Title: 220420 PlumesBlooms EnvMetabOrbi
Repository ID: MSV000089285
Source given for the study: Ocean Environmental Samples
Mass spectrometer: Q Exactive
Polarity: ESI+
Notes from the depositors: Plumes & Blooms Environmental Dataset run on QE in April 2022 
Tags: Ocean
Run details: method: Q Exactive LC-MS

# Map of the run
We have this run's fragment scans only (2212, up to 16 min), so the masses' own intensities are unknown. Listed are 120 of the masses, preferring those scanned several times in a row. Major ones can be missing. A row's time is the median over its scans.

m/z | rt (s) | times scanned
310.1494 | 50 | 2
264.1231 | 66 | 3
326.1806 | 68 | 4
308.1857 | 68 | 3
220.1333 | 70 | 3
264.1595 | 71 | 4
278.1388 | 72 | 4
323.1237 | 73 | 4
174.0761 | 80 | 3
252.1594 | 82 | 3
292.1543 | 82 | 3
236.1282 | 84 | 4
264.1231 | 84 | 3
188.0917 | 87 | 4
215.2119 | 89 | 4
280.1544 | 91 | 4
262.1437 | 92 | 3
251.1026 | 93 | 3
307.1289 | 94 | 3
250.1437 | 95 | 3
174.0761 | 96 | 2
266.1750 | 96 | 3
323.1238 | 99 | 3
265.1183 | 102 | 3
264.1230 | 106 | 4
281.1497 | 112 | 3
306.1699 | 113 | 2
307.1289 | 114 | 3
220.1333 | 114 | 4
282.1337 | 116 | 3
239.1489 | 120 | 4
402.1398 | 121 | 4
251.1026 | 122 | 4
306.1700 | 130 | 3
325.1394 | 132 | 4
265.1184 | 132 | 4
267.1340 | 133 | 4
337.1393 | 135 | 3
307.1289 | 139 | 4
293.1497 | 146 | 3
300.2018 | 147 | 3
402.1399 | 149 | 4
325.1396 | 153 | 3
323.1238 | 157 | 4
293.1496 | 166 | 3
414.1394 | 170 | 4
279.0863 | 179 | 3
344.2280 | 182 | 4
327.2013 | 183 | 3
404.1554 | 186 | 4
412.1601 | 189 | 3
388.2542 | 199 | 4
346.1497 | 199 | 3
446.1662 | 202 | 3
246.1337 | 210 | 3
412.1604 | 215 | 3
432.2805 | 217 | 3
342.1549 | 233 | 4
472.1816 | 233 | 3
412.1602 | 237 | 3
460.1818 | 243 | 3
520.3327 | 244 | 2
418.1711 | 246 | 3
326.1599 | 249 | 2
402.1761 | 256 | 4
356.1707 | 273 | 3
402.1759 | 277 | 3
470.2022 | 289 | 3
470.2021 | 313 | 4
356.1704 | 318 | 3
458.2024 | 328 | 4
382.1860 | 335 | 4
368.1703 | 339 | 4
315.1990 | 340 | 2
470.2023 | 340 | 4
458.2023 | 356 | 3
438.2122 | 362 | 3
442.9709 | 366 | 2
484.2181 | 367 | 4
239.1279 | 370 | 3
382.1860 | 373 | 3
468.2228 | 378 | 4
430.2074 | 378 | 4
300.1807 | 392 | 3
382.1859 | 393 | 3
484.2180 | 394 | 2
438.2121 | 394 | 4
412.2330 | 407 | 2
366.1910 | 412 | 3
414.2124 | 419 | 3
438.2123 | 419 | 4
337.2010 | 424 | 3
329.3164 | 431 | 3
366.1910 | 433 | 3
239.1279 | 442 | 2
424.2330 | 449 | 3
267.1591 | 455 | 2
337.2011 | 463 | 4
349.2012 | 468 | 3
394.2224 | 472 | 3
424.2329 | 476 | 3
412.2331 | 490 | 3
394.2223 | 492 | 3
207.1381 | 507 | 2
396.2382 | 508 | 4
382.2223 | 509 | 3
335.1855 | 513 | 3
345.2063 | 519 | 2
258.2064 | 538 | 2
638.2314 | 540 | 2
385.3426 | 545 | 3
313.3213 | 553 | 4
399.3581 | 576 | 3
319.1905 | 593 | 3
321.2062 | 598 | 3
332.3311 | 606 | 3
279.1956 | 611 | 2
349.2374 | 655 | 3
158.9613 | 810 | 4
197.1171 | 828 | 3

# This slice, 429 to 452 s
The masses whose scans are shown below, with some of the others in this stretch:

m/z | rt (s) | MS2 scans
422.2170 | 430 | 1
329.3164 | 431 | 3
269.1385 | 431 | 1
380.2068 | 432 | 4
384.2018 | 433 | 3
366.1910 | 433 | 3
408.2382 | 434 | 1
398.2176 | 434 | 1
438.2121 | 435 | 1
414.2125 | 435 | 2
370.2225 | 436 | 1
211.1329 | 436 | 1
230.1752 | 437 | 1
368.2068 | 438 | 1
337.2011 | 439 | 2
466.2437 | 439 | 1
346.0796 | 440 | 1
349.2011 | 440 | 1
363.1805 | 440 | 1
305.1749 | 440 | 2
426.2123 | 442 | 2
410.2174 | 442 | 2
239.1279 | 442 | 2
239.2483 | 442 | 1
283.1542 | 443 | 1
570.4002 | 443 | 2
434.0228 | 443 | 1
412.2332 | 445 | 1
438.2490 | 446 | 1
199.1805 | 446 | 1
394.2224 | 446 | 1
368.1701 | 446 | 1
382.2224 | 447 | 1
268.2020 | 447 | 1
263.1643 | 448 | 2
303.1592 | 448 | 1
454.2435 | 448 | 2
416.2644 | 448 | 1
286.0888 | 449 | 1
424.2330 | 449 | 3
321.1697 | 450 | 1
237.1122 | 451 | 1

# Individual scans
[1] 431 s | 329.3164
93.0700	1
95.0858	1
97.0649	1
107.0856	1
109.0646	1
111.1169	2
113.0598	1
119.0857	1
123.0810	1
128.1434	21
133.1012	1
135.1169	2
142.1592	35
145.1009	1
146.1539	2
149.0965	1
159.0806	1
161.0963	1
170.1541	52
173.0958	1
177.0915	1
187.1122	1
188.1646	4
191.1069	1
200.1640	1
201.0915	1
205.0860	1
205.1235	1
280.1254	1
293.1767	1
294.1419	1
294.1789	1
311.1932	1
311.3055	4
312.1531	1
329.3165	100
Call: C19H41N2O2+; most likely C19H40N2O2 as [M+H]+. No structure assigned.
Peak formulas, by exact mass: m/z 128.1434 C8H18N+ | m/z 135.1169 C10H15+ | m/z 142.1592 C9H20N+ | m/z 170.1541 C10H20NO+ | m/z 188.1646 C10H22NO2+ | m/z 311.3055 C19H39N2O+ (H2O lost) | m/z 329.3165 C19H41N2O2+ (precursor)

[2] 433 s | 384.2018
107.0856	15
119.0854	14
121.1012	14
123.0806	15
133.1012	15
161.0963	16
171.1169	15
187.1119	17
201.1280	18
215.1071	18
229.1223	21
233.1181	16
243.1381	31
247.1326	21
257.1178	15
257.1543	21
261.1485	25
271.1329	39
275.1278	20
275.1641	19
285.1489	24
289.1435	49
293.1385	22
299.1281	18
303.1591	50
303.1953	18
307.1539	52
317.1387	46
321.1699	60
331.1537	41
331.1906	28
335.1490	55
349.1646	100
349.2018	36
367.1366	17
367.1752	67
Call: C19H30NO7+; most likely C19H26O7 as [M+NH4]+. No structure assigned.
Peak formulas, by exact mass: m/z 107.0856 C8H11+ | m/z 119.0854 C9H11+ | m/z 121.1012 C9H13+ | m/z 123.0806 C8H11O+ | m/z 133.1012 C10H13+ | m/z 161.0963 C11H13O+ | m/z 171.1169 C13H15+ | m/z 187.1119 C13H15O+ | m/z 201.1280 C14H17O+ | m/z 233.1181 C14H17O3+ | m/z 243.1381 C16H19O2+ | m/z 247.1326 C15H19O3+ | m/z 257.1178 C16H17O3+ | m/z 257.1543 C17H21O2+ | m/z 261.1485 C16H21O3+ | m/z 271.1329 C17H19O3+ | m/z 275.1278 C16H19O4+ | m/z 275.1641 C17H23O3+ | m/z 285.1489 C18H21O3+ | m/z 289.1435 C17H21O4+ | m/z 293.1385 C16H21O5+ (C3H9NO2 lost) | m/z 299.1281 C18H19O4+ | m/z 303.1591 C18H23O4+ | m/z 307.1539 C17H23O5+ (C2H7NO2 lost) | m/z 317.1387 C18H21O5+ | m/z 321.1699 C18H25O5+ (CH5NO2 lost) | m/z 331.1537 C19H23O5+ (2 H2O + NH3 lost) | m/z 335.1490 C18H23O6+ | m/z 349.1646 C19H25O6+ (H2O + NH3 lost) | m/z 367.1752 C19H27O7+ (NH3 lost)

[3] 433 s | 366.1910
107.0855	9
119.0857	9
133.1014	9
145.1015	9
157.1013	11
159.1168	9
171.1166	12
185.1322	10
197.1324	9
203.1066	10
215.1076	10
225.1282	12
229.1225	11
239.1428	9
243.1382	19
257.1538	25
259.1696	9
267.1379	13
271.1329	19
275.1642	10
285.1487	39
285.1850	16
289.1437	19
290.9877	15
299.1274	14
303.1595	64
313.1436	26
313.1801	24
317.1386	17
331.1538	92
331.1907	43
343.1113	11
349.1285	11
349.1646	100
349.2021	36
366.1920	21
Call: C19H28NO6+; most likely C19H24O6 as [M+NH4]+. No structure assigned.
Peak formulas, by exact mass: m/z 107.0855 C8H11+ | m/z 119.0857 C9H11+ | m/z 133.1014 C10H13+ | m/z 145.1015 C11H13+ | m/z 157.1013 C12H13+ | m/z 159.1168 C12H15+ | m/z 171.1166 C13H15+ | m/z 185.1322 C14H17+ | m/z 197.1324 C15H17+ | m/z 203.1066 C13H15O2+ | m/z 215.1076 C14H15O2+ | m/z 225.1282 C16H17O+ | m/z 229.1225 C15H17O2+ | m/z 239.1428 C17H19O+ | m/z 243.1382 C16H19O2+ | m/z 257.1538 C17H21O2+ | m/z 259.1696 C17H23O2+ | m/z 267.1379 C18H19O2+ | m/z 271.1329 C17H19O3+ | m/z 275.1642 C17H23O3+ (C2H5NO3 lost) | m/z 285.1487 C18H21O3+ | m/z 289.1437 C17H21O4+ (C2H7NO2 lost) | m/z 299.1274 C18H19O4+ | m/z 303.1595 C18H23O4+ (CH5NO2 lost) | m/z 313.1436 C19H21O4+ (2 H2O + NH3 lost) | m/z 317.1386 C18H21O5+ | m/z 331.1538 C19H23O5+ (H2O + NH3 lost) | m/z 349.1646 C19H25O6+ (NH3 lost) | m/z 366.1920 C19H28NO6+ (precursor)

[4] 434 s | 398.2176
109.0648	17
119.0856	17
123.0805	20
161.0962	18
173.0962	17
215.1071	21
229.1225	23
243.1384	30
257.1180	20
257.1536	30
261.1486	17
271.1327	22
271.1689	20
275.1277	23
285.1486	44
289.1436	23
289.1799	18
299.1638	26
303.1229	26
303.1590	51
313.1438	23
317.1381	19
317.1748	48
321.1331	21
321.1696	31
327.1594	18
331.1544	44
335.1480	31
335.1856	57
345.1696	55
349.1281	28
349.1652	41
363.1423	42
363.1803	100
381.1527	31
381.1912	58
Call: C20H32NO7+; most likely C20H28O7 as [M+NH4]+. No structure assigned.
Peak formulas, by exact mass: m/z 109.0648 C7H9O+ | m/z 119.0856 C9H11+ | m/z 123.0805 C8H11O+ | m/z 161.0962 C11H13O+ | m/z 173.0962 C12H13O+ | m/z 215.1071 C14H15O2+ | m/z 257.1536 C17H21O2+ | m/z 261.1486 C16H21O3+ | m/z 271.1327 C17H19O3+ | m/z 271.1689 C18H23O2+ | m/z 285.1486 C18H21O3+ | m/z 289.1436 C17H21O4+ | m/z 289.1799 C18H25O3+ | m/z 299.1638 C19H23O3+ | m/z 303.1229 C17H19O5+ | m/z 303.1590 C18H23O4+ | m/z 313.1438 C19H21O4+ | m/z 317.1381 C18H21O5+ | m/z 317.1748 C19H25O4+ | m/z 321.1331 C17H21O6+ | m/z 321.1696 C18H25O5+ (C2H7NO2 lost) | m/z 327.1594 C20H23O4+ | m/z 331.1544 C19H23O5+ | m/z 335.1856 C19H27O5+ (CH5NO2 lost) | m/z 345.1696 C20H25O5+ (2 H2O + NH3 lost) | m/z 349.1652 C19H25O6+ | m/z 363.1803 C20H27O6+ (H2O + NH3 lost) | m/z 381.1912 C20H29O7+ (NH3 lost)

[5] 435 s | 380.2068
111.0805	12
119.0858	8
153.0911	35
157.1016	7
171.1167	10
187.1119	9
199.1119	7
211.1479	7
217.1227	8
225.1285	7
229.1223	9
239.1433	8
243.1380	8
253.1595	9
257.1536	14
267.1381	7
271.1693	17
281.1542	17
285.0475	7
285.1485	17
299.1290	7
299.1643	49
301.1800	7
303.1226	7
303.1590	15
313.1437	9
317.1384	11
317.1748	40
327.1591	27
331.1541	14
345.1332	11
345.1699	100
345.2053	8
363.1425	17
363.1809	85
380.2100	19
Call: C20H30NO6+; most likely C20H26O6 as [M+NH4]+. No structure assigned.
Peak formulas, by exact mass: m/z 111.0805 C7H11O+ | m/z 119.0858 C9H11+ | m/z 153.0911 C9H13O2+ | m/z 157.1016 C12H13+ | m/z 171.1167 C13H15+ | m/z 187.1119 C13H15O+ | m/z 199.1119 C14H15O+ | m/z 211.1479 C16H19+ | m/z 217.1227 C14H17O2+ | m/z 229.1223 C15H17O2+ | m/z 239.1433 C17H19O+ | m/z 243.1380 C16H19O2+ | m/z 253.1595 C18H21O+ | m/z 257.1536 C17H21O2+ | m/z 267.1381 C18H19O2+ | m/z 271.1693 C18H23O2+ | m/z 281.1542 C19H21O2+ | m/z 285.1485 C18H21O3+ | m/z 299.1643 C19H23O3+ | m/z 301.1800 C19H25O3+ (CH5NO3 lost) | m/z 303.1226 C17H19O5+ | m/z 303.1590 C18H23O4+ (C2H7NO2 lost) | m/z 313.1437 C19H21O4+ | m/z 317.1384 C18H21O5+ | m/z 317.1748 C19H25O4+ (CH5NO2 lost) | m/z 327.1591 C20H23O4+ (2 H2O + NH3 lost) | m/z 331.1541 C19H23O5+ | m/z 345.1699 C20H25O5+ (H2O + NH3 lost) | m/z 363.1809 C20H27O6+ (NH3 lost) | m/z 380.2100 C20H30NO6+ (precursor)

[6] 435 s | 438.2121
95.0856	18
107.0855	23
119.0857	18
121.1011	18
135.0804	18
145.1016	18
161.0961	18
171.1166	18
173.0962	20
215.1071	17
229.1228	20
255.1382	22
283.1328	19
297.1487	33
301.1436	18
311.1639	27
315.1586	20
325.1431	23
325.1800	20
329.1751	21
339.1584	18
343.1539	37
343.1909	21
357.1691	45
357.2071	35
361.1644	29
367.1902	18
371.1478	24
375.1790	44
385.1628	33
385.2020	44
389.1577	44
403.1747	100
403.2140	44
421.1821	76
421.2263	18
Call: C22H32NO8+; most likely C22H28O8 as [M+NH4]+. No structure assigned.
Peak formulas, by exact mass: m/z 95.0856 C7H11+ | m/z 107.0855 C8H11+ | m/z 119.0857 C9H11+ | m/z 121.1011 C9H13+ | m/z 135.0804 C9H11O+ | m/z 145.1016 C11H13+ | m/z 161.0961 C11H13O+ | m/z 171.1166 C13H15+ | m/z 173.0962 C12H13O+ | m/z 215.1071 C14H15O2+ | m/z 229.1228 C15H17O2+ | m/z 255.1382 C17H19O2+ | m/z 297.1487 C19H21O3+ | m/z 301.1436 C18H21O4+ | m/z 311.1639 C20H23O3+ | m/z 315.1586 C19H23O4+ | m/z 325.1431 C20H21O4+ | m/z 325.1800 C21H25O3+ | m/z 329.1751 C20H25O4+ | m/z 339.1584 C21H23O4+ | m/z 343.1539 C20H23O5+ | m/z 343.1909 C21H27O4+ (CH5NO4 lost) | m/z 357.1691 C21H25O5+ | m/z 361.1644 C20H25O6+ (C2H7NO2 lost) | m/z 403.1747 C22H27O7+ (H2O + NH3 lost)

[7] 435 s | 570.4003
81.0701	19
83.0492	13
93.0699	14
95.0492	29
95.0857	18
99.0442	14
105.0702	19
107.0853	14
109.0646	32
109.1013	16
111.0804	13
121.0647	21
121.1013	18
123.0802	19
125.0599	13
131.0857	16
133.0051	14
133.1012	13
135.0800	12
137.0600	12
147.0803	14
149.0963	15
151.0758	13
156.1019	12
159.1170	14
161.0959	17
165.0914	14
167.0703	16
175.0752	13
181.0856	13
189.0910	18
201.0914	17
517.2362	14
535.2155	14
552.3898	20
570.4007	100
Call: Ion formula probably C31H56NO8+.
Peak formulas, by exact mass: m/z 81.0701 C6H9+ | m/z 83.0492 C5H7O+ | m/z 93.0699 C7H9+ | m/z 95.0492 C6H7O+ | m/z 95.0857 C7H11+ | m/z 99.0442 C5H7O2+ | m/z 105.0702 C8H9+ | m/z 107.0853 C8H11+ | m/z 109.0646 C7H9O+ | m/z 109.1013 C8H13+ | m/z 111.0804 C7H11O+ | m/z 121.0647 C8H9O+ | m/z 121.1013 C9H13+ | m/z 123.0802 C8H11O+ | m/z 125.0599 C7H9O2+ | m/z 131.0857 C10H11+ | m/z 133.1012 C10H13+ | m/z 135.0800 C9H11O+ | m/z 137.0600 C8H9O2+ | m/z 147.0803 C10H11O+ | m/z 149.0963 C10H13O+ | m/z 151.0758 C9H11O2+ | m/z 156.1019 C8H14NO2+ | m/z 159.1170 C12H15+ | m/z 161.0959 C11H13O+ | m/z 165.0914 C10H13O2+ | m/z 167.0703 C9H11O3+ | m/z 175.0752 C11H11O2+ | m/z 181.0856 C10H13O3+ | m/z 189.0910 C12H13O2+ | m/z 201.0914 C13H13O2+ | m/z 552.3898 C31H54NO7+ (H2O lost) | m/z 570.4007 C31H56NO8+ (precursor)
Possible structures for C31H52O8 [M+NH4]+ (probability): CCC(O)C(C)C(O)C(C)CC(C)C=CC=C(C)C1OC(=O)CC(O)CCC(C)(O)C(OC(C)=O)C=CC1C, p=0.13 | CCC(O)C(C)C(C)C(O)CC(C)C=CC=C(C)C1OC(=O)CC(O)CCC(C)(O)C(OC(C)=O)C=CC1C, p=0.11 | other, p=0.76

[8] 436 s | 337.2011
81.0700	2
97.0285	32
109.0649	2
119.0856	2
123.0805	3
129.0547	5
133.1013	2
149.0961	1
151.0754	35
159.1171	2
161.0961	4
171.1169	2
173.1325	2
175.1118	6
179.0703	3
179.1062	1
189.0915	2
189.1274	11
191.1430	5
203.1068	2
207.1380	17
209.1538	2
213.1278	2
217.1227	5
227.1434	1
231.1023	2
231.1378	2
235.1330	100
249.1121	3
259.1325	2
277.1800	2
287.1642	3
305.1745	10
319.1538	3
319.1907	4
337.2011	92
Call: C19H29O5+; most likely C19H28O5 as [M+H]+. No structure assigned.
Peak formulas, by exact mass: m/z 97.0285 C5H5O2+ | m/z 129.0547 C6H9O3+ | m/z 151.0754 C9H11O2+ | m/z 175.1118 C12H15O+ | m/z 189.1274 C13H17O+ | m/z 191.1430 C13H19O+ | m/z 207.1380 C13H19O2+ | m/z 217.1227 C14H17O2+ | m/z 235.1330 C14H19O3+ | m/z 305.1745 C18H25O4+ (CH4O lost) | m/z 337.2011 C19H29O5+ (precursor)

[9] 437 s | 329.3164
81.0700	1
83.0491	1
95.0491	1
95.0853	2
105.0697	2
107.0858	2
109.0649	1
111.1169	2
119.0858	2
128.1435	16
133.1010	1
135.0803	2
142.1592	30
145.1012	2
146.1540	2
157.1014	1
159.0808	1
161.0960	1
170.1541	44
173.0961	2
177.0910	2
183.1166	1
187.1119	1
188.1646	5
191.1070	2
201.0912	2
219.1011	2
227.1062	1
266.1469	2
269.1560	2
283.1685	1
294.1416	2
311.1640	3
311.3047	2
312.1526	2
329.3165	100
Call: C19H41N2O2+; most likely C19H40N2O2 as [M+H]+. No structure assigned.
Peak formulas, by exact mass: m/z 95.0853 C7H11+ | m/z 107.0858 C8H11+ | m/z 111.1169 C8H15+ | m/z 119.0858 C9H11+ | m/z 128.1435 C8H18N+ | m/z 142.1592 C9H20N+ | m/z 146.1540 C8H20NO+ | m/z 170.1541 C10H20NO+ | m/z 188.1646 C10H22NO2+ | m/z 329.3165 C19H41N2O2+ (precursor)

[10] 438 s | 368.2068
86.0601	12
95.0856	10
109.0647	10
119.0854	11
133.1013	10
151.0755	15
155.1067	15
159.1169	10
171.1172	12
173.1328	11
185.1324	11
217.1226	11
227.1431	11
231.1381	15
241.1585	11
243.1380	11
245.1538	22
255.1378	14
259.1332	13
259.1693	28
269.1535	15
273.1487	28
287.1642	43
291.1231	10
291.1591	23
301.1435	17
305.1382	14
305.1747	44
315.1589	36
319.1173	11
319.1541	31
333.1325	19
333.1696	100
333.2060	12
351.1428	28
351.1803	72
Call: Ion formula C19H30NO6+; adduct and structure open.
Peak formulas, by exact mass: m/z 95.0856 C7H11+ | m/z 109.0647 C7H9O+ | m/z 119.0854 C9H11+ | m/z 133.1013 C10H13+ | m/z 151.0755 C9H11O2+ | m/z 155.1067 C9H15O2+ | m/z 159.1169 C12H15+ | m/z 171.1172 C13H15+ | m/z 173.1328 C13H17+ | m/z 185.1324 C14H17+ | m/z 217.1226 C14H17O2+ | m/z 227.1431 C16H19O+ | m/z 231.1381 C15H19O2+ | m/z 241.1585 C17H21O+ | m/z 243.1380 C16H19O2+ | m/z 245.1538 C16H21O2+ | m/z 255.1378 C17H19O2+ | m/z 259.1332 C16H19O3+ | m/z 259.1693 C17H23O2+ | m/z 269.1535 C18H21O2+ | m/z 273.1487 C17H21O3+ | m/z 287.1642 C18H23O3+ | m/z 291.1231 C16H19O5+ | m/z 291.1591 C17H23O4+ (C2H7NO2 lost) | m/z 301.1435 C18H21O4+ | m/z 305.1382 C17H21O5+ | m/z 305.1747 C18H25O4+ (CH5NO2 lost) | m/z 315.1589 C19H23O4+ (2 H2O + NH3 lost) | m/z 319.1541 C18H23O5+ | m/z 333.1696 C19H25O5+ (H2O + NH3 lost) | m/z 351.1803 C19H27O6+ (NH3 lost)

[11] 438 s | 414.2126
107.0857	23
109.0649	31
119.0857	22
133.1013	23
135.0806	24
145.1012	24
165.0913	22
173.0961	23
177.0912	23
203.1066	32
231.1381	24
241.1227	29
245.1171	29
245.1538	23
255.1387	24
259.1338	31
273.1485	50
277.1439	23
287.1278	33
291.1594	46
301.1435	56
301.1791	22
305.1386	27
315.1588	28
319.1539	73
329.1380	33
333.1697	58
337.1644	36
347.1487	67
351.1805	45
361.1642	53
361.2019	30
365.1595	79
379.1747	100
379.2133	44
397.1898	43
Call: C20H32NO8+; most likely C20H28O8 as [M+NH4]+. No structure assigned.
Peak formulas, by exact mass: m/z 107.0857 C8H11+ | m/z 109.0649 C7H9O+ | m/z 119.0857 C9H11+ | m/z 133.1013 C10H13+ | m/z 135.0806 C9H11O+ | m/z 145.1012 C11H13+ | m/z 165.0913 C10H13O2+ | m/z 173.0961 C12H13O+ | m/z 177.0912 C11H13O2+ | m/z 203.1066 C13H15O2+ | m/z 231.1381 C15H19O2+ | m/z 245.1538 C16H21O2+ | m/z 255.1387 C17H19O2+ | m/z 273.1485 C17H21O3+ | m/z 277.1439 C16H21O4+ | m/z 287.1278 C17H19O4+ | m/z 291.1594 C17H23O4+ | m/z 301.1435 C18H21O4+ | m/z 301.1791 C19H25O3+ | m/z 305.1386 C17H21O5+ | m/z 315.1588 C19H23O4+ | m/z 319.1539 C18H23O5+ | m/z 329.1380 C19H21O5+ | m/z 333.1697 C19H25O5+ | m/z 337.1644 C18H25O6+ (C2H7NO2 lost) | m/z 347.1487 C19H23O6+ | m/z 351.1805 C19H27O6+ (CH5NO2 lost) | m/z 361.1642 C20H25O6+ (2 H2O + NH3 lost) | m/z 365.1595 C19H25O7+ | m/z 379.1747 C20H27O7+ (H2O + NH3 lost)

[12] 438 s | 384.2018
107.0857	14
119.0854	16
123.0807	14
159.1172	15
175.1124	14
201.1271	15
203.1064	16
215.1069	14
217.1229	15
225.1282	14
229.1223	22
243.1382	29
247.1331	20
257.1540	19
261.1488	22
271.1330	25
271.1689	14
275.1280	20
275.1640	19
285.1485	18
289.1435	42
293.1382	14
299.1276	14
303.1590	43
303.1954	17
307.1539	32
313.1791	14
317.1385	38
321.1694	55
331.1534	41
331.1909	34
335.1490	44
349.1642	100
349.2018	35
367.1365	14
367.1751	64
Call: C19H30NO7+; most likely C19H26O7 as [M+NH4]+. No structure assigned.
Peak formulas, by exact mass: m/z 107.0857 C8H11+ | m/z 119.0854 C9H11+ | m/z 123.0807 C8H11O+ | m/z 159.1172 C12H15+ | m/z 175.1124 C12H15O+ | m/z 201.1271 C14H17O+ | m/z 203.1064 C13H15O2+ | m/z 217.1229 C14H17O2+ | m/z 225.1282 C16H17O+ | m/z 243.1382 C16H19O2+ | m/z 247.1331 C15H19O3+ | m/z 257.1540 C17H21O2+ | m/z 261.1488 C16H21O3+ | m/z 271.1330 C17H19O3+ | m/z 271.1689 C18H23O2+ | m/z 275.1280 C16H19O4+ | m/z 275.1640 C17H23O3+ | m/z 285.1485 C18H21O3+ | m/z 289.1435 C17H21O4+ | m/z 293.1382 C16H21O5+ (C3H9NO2 lost) | m/z 299.1276 C18H19O4+ | m/z 303.1590 C18H23O4+ | m/z 307.1539 C17H23O5+ (C2H7NO2 lost) | m/z 317.1385 C18H21O5+ | m/z 321.1694 C18H25O5+ (CH5NO2 lost) | m/z 331.1534 C19H23O5+ (2 H2O + NH3 lost) | m/z 335.1490 C18H23O6+ | m/z 349.1642 C19H25O6+ (H2O + NH3 lost) | m/z 367.1751 C19H27O7+ (NH3 lost)

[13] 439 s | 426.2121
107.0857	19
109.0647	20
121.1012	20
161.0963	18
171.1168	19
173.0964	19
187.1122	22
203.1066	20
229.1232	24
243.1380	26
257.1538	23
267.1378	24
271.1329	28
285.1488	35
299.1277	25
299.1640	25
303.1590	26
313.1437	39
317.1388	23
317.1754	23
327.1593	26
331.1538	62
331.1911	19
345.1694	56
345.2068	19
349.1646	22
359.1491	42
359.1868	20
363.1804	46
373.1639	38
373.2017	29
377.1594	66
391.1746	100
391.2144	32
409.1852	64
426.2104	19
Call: C21H32NO8+; most likely C21H28O8 as [M+NH4]+. No structure assigned.
Peak formulas, by exact mass: m/z 107.0857 C8H11+ | m/z 109.0647 C7H9O+ | m/z 121.1012 C9H13+ | m/z 161.0963 C11H13O+ | m/z 171.1168 C13H15+ | m/z 173.0964 C12H13O+ | m/z 187.1122 C13H15O+ | m/z 203.1066 C13H15O2+ | m/z 229.1232 C15H17O2+ | m/z 243.1380 C16H19O2+ | m/z 257.1538 C17H21O2+ | m/z 267.1378 C18H19O2+ | m/z 285.1488 C18H21O3+ | m/z 299.1277 C18H19O4+ | m/z 299.1640 C19H23O3+ | m/z 303.1590 C18H23O4+ | m/z 313.1437 C19H21O4+ | m/z 317.1388 C18H21O5+ | m/z 317.1754 C19H25O4+ | m/z 327.1593 C20H23O4+ | m/z 331.1538 C19H23O5+ | m/z 331.1911 C20H27O4+ (CH5NO4 lost) | m/z 345.1694 C20H25O5+ | m/z 349.1646 C19H25O6+ (C2H7NO2 lost) | m/z 359.1491 C20H23O6+ | m/z 363.1804 C20H27O6+ (CH5NO2 lost) | m/z 373.1639 C21H25O6+ (2 H2O + NH3 lost) | m/z 377.1594 C20H25O7+ | m/z 391.1746 C21H27O7+ (H2O + NH3 lost) | m/z 409.1852 C21H29O8+ (NH3 lost) | m/z 426.2104 C21H32NO8+ (precursor)

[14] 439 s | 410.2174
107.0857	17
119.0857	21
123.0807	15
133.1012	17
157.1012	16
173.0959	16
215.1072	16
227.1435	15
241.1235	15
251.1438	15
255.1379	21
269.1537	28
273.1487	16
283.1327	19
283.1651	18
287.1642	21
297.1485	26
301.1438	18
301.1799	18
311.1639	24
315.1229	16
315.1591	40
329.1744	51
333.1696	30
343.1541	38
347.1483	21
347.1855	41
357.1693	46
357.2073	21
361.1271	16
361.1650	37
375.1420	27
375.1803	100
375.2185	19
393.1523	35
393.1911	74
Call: C21H32NO7+; most likely C21H28O7 as [M+NH4]+. No structure assigned.
Peak formulas, by exact mass: m/z 107.0857 C8H11+ | m/z 119.0857 C9H11+ | m/z 123.0807 C8H11O+ | m/z 133.1012 C10H13+ | m/z 157.1012 C12H13+ | m/z 173.0959 C12H13O+ | m/z 215.1072 C14H15O2+ | m/z 227.1435 C16H19O+ | m/z 251.1438 C18H19O+ | m/z 269.1537 C18H21O2+ | m/z 273.1487 C17H21O3+ | m/z 283.1327 C18H19O3+ | m/z 287.1642 C18H23O3+ | m/z 297.1485 C19H21O3+ | m/z 301.1438 C18H21O4+ | m/z 301.1799 C19H25O3+ | m/z 311.1639 C20H23O3+ | m/z 315.1229 C18H19O5+ | m/z 315.1591 C19H23O4+ | m/z 329.1744 C20H25O4+ | m/z 333.1696 C19H25O5+ (C2H7NO2 lost) | m/z 343.1541 C20H23O5+ | m/z 347.1483 C19H23O6+ | m/z 347.1855 C20H27O5+ (CH5NO2 lost) | m/z 357.1693 C21H25O5+ (2 H2O + NH3 lost) | m/z 361.1650 C20H25O6+ | m/z 375.1803 C21H27O6+ (H2O + NH3 lost) | m/z 393.1911 C21H29O7+ (NH3 lost)

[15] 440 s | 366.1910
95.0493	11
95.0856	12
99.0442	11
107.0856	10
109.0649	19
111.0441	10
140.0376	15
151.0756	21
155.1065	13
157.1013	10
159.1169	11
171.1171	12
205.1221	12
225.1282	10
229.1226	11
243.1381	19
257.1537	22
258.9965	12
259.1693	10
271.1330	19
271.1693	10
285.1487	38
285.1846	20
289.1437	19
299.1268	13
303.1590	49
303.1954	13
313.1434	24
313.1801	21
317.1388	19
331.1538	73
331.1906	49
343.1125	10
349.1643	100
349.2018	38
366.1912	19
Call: C19H28NO6+; most likely C19H24O6 as [M+NH4]+. No structure assigned.
Peak formulas, by exact mass: m/z 95.0493 C6H7O+ | m/z 95.0856 C7H11+ | m/z 99.0442 C5H7O2+ | m/z 107.0856 C8H11+ | m/z 109.0649 C7H9O+ | m/z 111.0441 C6H7O2+ | m/z 151.0756 C9H11O2+ | m/z 155.1065 C9H15O2+ | m/z 157.1013 C12H13+ | m/z 159.1169 C12H15+ | m/z 171.1171 C13H15+ | m/z 205.1221 C13H17O2+ | m/z 225.1282 C16H17O+ | m/z 229.1226 C15H17O2+ | m/z 243.1381 C16H19O2+ | m/z 257.1537 C17H21O2+ | m/z 259.1693 C17H23O2+ | m/z 271.1330 C17H19O3+ | m/z 271.1693 C18H23O2+ (CH5NO4 lost) | m/z 285.1487 C18H21O3+ | m/z 289.1437 C17H21O4+ (C2H7NO2 lost) | m/z 303.1590 C18H23O4+ (CH5NO2 lost) | m/z 313.1434 C19H21O4+ (2 H2O + NH3 lost) | m/z 317.1388 C18H21O5+ | m/z 331.1538 C19H23O5+ (H2O + NH3 lost) | m/z 349.1643 C19H25O6+ (NH3 lost) | m/z 366.1912 C19H28NO6+ (precursor)

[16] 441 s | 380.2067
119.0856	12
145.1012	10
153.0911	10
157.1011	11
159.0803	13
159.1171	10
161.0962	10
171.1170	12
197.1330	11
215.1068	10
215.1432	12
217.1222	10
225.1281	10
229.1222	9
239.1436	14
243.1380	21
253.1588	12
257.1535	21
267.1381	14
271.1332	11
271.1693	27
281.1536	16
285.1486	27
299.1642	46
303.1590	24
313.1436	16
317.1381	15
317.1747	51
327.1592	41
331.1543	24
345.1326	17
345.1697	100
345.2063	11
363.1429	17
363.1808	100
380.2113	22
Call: C20H30NO6+; most likely C20H26O6 as [M+NH4]+. No structure assigned.
Peak formulas, by exact mass: m/z 119.0856 C9H11+ | m/z 145.1012 C11H13+ | m/z 153.0911 C9H13O2+ | m/z 157.1011 C12H13+ | m/z 159.0803 C11H11O+ | m/z 159.1171 C12H15+ | m/z 161.0962 C11H13O+ | m/z 171.1170 C13H15+ | m/z 197.1330 C15H17+ | m/z 215.1068 C14H15O2+ | m/z 215.1432 C15H19O+ | m/z 217.1222 C14H17O2+ | m/z 229.1222 C15H17O2+ | m/z 239.1436 C17H19O+ | m/z 243.1380 C16H19O2+ | m/z 253.1588 C18H21O+ | m/z 257.1535 C17H21O2+ | m/z 267.1381 C18H19O2+ | m/z 271.1332 C17H19O3+ | m/z 271.1693 C18H23O2+ | m/z 281.1536 C19H21O2+ | m/z 285.1486 C18H21O3+ | m/z 299.1642 C19H23O3+ | m/z 303.1590 C18H23O4+ (C2H7NO2 lost) | m/z 313.1436 C19H21O4+ | m/z 317.1381 C18H21O5+ | m/z 317.1747 C19H25O4+ (CH5NO2 lost) | m/z 327.1592 C20H23O4+ (2 H2O + NH3 lost) | m/z 331.1543 C19H23O5+ | m/z 345.1697 C20H25O5+ (H2O + NH3 lost) | m/z 363.1808 C20H27O6+ (NH3 lost) | m/z 380.2113 C20H30NO6+ (precursor)

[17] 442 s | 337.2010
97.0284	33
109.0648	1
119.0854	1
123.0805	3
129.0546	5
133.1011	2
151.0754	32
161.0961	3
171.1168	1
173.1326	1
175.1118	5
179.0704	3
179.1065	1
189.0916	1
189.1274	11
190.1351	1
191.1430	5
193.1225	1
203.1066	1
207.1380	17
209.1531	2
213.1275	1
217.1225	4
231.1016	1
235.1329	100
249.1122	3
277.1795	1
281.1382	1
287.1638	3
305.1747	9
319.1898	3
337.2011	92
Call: Ion formula C19H29O5+; adduct and structure open.
Peak formulas, by exact mass: m/z 97.0284 C5H5O2+ | m/z 129.0546 C6H9O3+ | m/z 151.0754 C9H11O2+ | m/z 175.1118 C12H15O+ | m/z 189.1274 C13H17O+ | m/z 191.1430 C13H19O+ | m/z 207.1380 C13H19O2+ | m/z 217.1225 C14H17O2+ | m/z 235.1329 C14H19O3+ | m/z 305.1747 C18H25O4+ (CH4O lost) | m/z 337.2011 C19H29O5+ (precursor)

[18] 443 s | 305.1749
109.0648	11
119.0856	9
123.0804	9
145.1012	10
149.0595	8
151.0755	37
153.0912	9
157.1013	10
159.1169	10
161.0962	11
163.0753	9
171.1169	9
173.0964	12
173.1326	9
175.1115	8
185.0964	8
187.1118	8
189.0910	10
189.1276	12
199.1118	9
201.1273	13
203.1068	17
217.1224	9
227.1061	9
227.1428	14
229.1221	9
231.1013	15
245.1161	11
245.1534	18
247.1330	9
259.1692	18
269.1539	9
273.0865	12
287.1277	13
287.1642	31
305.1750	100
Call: Ion formula C18H25O4+; adduct and structure open.
Peak formulas, by exact mass: m/z 109.0648 C7H9O+ | m/z 119.0856 C9H11+ | m/z 123.0804 C8H11O+ | m/z 145.1012 C11H13+ | m/z 149.0595 C9H9O2+ | m/z 151.0755 C9H11O2+ | m/z 153.0912 C9H13O2+ | m/z 157.1013 C12H13+ | m/z 159.1169 C12H15+ | m/z 161.0962 C11H13O+ | m/z 163.0753 C10H11O2+ | m/z 171.1169 C13H15+ | m/z 173.0964 C12H13O+ | m/z 173.1326 C13H17+ | m/z 175.1115 C12H15O+ | m/z 185.0964 C13H13O+ | m/z 187.1118 C13H15O+ | m/z 189.0910 C12H13O2+ | m/z 189.1276 C13H17O+ | m/z 199.1118 C14H15O+ | m/z 201.1273 C14H17O+ | m/z 203.1068 C13H15O2+ | m/z 217.1224 C14H17O2+ (C4H8O2 lost) | m/z 227.1061 C15H15O2+ | m/z 227.1428 C16H19O+ (C2H6O3 lost) | m/z 229.1221 C15H17O2+ (C3H8O2 lost) | m/z 231.1013 C14H15O3+ (C4H10O lost) | m/z 245.1534 C16H21O2+ (C2H4O2 lost) | m/z 247.1330 C15H19O3+ (C3H6O lost) | m/z 259.1692 C17H23O2+ (CH2O2 lost) | m/z 269.1539 C18H21O2+ (2 H2O lost) | m/z 287.1642 C18H23O3+ (H2O lost) | m/z 305.1750 C18H25O4+ (precursor)

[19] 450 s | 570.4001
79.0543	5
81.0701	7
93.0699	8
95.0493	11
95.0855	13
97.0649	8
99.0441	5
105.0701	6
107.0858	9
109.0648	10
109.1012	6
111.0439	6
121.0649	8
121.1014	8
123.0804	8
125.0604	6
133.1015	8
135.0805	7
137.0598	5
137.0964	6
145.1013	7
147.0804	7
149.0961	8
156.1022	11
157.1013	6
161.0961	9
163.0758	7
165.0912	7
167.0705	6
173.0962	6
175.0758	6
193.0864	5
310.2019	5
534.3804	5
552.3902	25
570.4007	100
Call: Ion formula probably C31H56NO8+. Another ion of the same compound would help confirm this.
Peak formulas, by exact mass: m/z 79.0543 C6H7+ | m/z 81.0701 C6H9+ | m/z 93.0699 C7H9+ | m/z 95.0493 C6H7O+ | m/z 95.0855 C7H11+ | m/z 97.0649 C6H9O+ | m/z 99.0441 C5H7O2+ | m/z 105.0701 C8H9+ | m/z 107.0858 C8H11+ | m/z 109.0648 C7H9O+ | m/z 109.1012 C8H13+ | m/z 111.0439 C6H7O2+ | m/z 121.0649 C8H9O+ | m/z 121.1014 C9H13+ | m/z 123.0804 C8H11O+ | m/z 125.0604 C7H9O2+ | m/z 133.1015 C10H13+ | m/z 135.0805 C9H11O+ | m/z 137.0598 C8H9O2+ | m/z 137.0964 C9H13O+ | m/z 145.1013 C11H13+ | m/z 147.0804 C10H11O+ | m/z 149.0961 C10H13O+ | m/z 156.1022 C8H14NO2+ | m/z 157.1013 C12H13+ | m/z 161.0961 C11H13O+ | m/z 163.0758 C10H11O2+ | m/z 165.0912 C10H13O2+ | m/z 167.0705 C9H11O3+ | m/z 173.0962 C12H13O+ | m/z 175.0758 C11H11O2+ | m/z 193.0864 C11H13O3+ | m/z 310.2019 C17H28NO4+ | m/z 534.3804 C31H52NO6+ (2 H2O lost) | m/z 552.3902 C31H54NO7+ (H2O lost) | m/z 570.4007 C31H56NO8+ (precursor)

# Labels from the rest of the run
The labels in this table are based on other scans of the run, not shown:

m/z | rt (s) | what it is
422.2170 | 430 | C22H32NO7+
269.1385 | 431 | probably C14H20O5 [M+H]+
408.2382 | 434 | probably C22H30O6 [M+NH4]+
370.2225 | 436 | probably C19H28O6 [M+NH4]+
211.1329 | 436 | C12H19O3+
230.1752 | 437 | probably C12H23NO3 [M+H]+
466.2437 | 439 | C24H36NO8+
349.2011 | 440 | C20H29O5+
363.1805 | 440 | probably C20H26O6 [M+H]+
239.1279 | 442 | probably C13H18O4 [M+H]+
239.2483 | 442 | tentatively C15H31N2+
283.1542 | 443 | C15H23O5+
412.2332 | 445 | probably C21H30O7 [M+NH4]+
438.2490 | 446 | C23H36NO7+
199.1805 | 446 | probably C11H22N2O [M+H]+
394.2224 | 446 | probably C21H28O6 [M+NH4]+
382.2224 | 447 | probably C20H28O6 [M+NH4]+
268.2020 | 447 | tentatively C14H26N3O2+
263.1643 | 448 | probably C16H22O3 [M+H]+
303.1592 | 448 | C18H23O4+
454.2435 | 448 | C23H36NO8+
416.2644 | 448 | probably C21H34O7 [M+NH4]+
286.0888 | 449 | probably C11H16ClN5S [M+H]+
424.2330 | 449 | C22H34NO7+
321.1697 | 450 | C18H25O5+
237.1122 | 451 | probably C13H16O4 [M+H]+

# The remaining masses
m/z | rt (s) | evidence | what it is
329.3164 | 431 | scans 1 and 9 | probably C19H40N2O2 [M+H]+
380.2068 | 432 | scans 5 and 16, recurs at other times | probably C20H26O6 [M+NH4]+ (perhaps background, or a peak's tail)
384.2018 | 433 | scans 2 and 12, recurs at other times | probably C19H26O7 [M+NH4]+ (perhaps background, or a peak's tail)
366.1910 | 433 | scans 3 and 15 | probably C19H24O6 [M+NH4]+
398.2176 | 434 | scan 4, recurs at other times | probably C20H28O7 [M+NH4]+ (perhaps background, or a peak's tail)
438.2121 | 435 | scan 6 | probably C22H28O8 [M+NH4]+
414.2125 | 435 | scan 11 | probably C20H28O8 [M+NH4]+
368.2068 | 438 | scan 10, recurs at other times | C19H30NO6+ (perhaps background, or a peak's tail)
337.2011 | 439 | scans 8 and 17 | probably C19H28O5 [M+H]+
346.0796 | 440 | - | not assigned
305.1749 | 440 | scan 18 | C18H25O4+
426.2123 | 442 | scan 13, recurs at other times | probably C21H28O8 [M+NH4]+ (perhaps background, or a peak's tail)
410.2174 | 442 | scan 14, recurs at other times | probably C21H28O7 [M+NH4]+ (perhaps background, or a peak's tail)
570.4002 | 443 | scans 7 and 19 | tentatively C31H56NO8+
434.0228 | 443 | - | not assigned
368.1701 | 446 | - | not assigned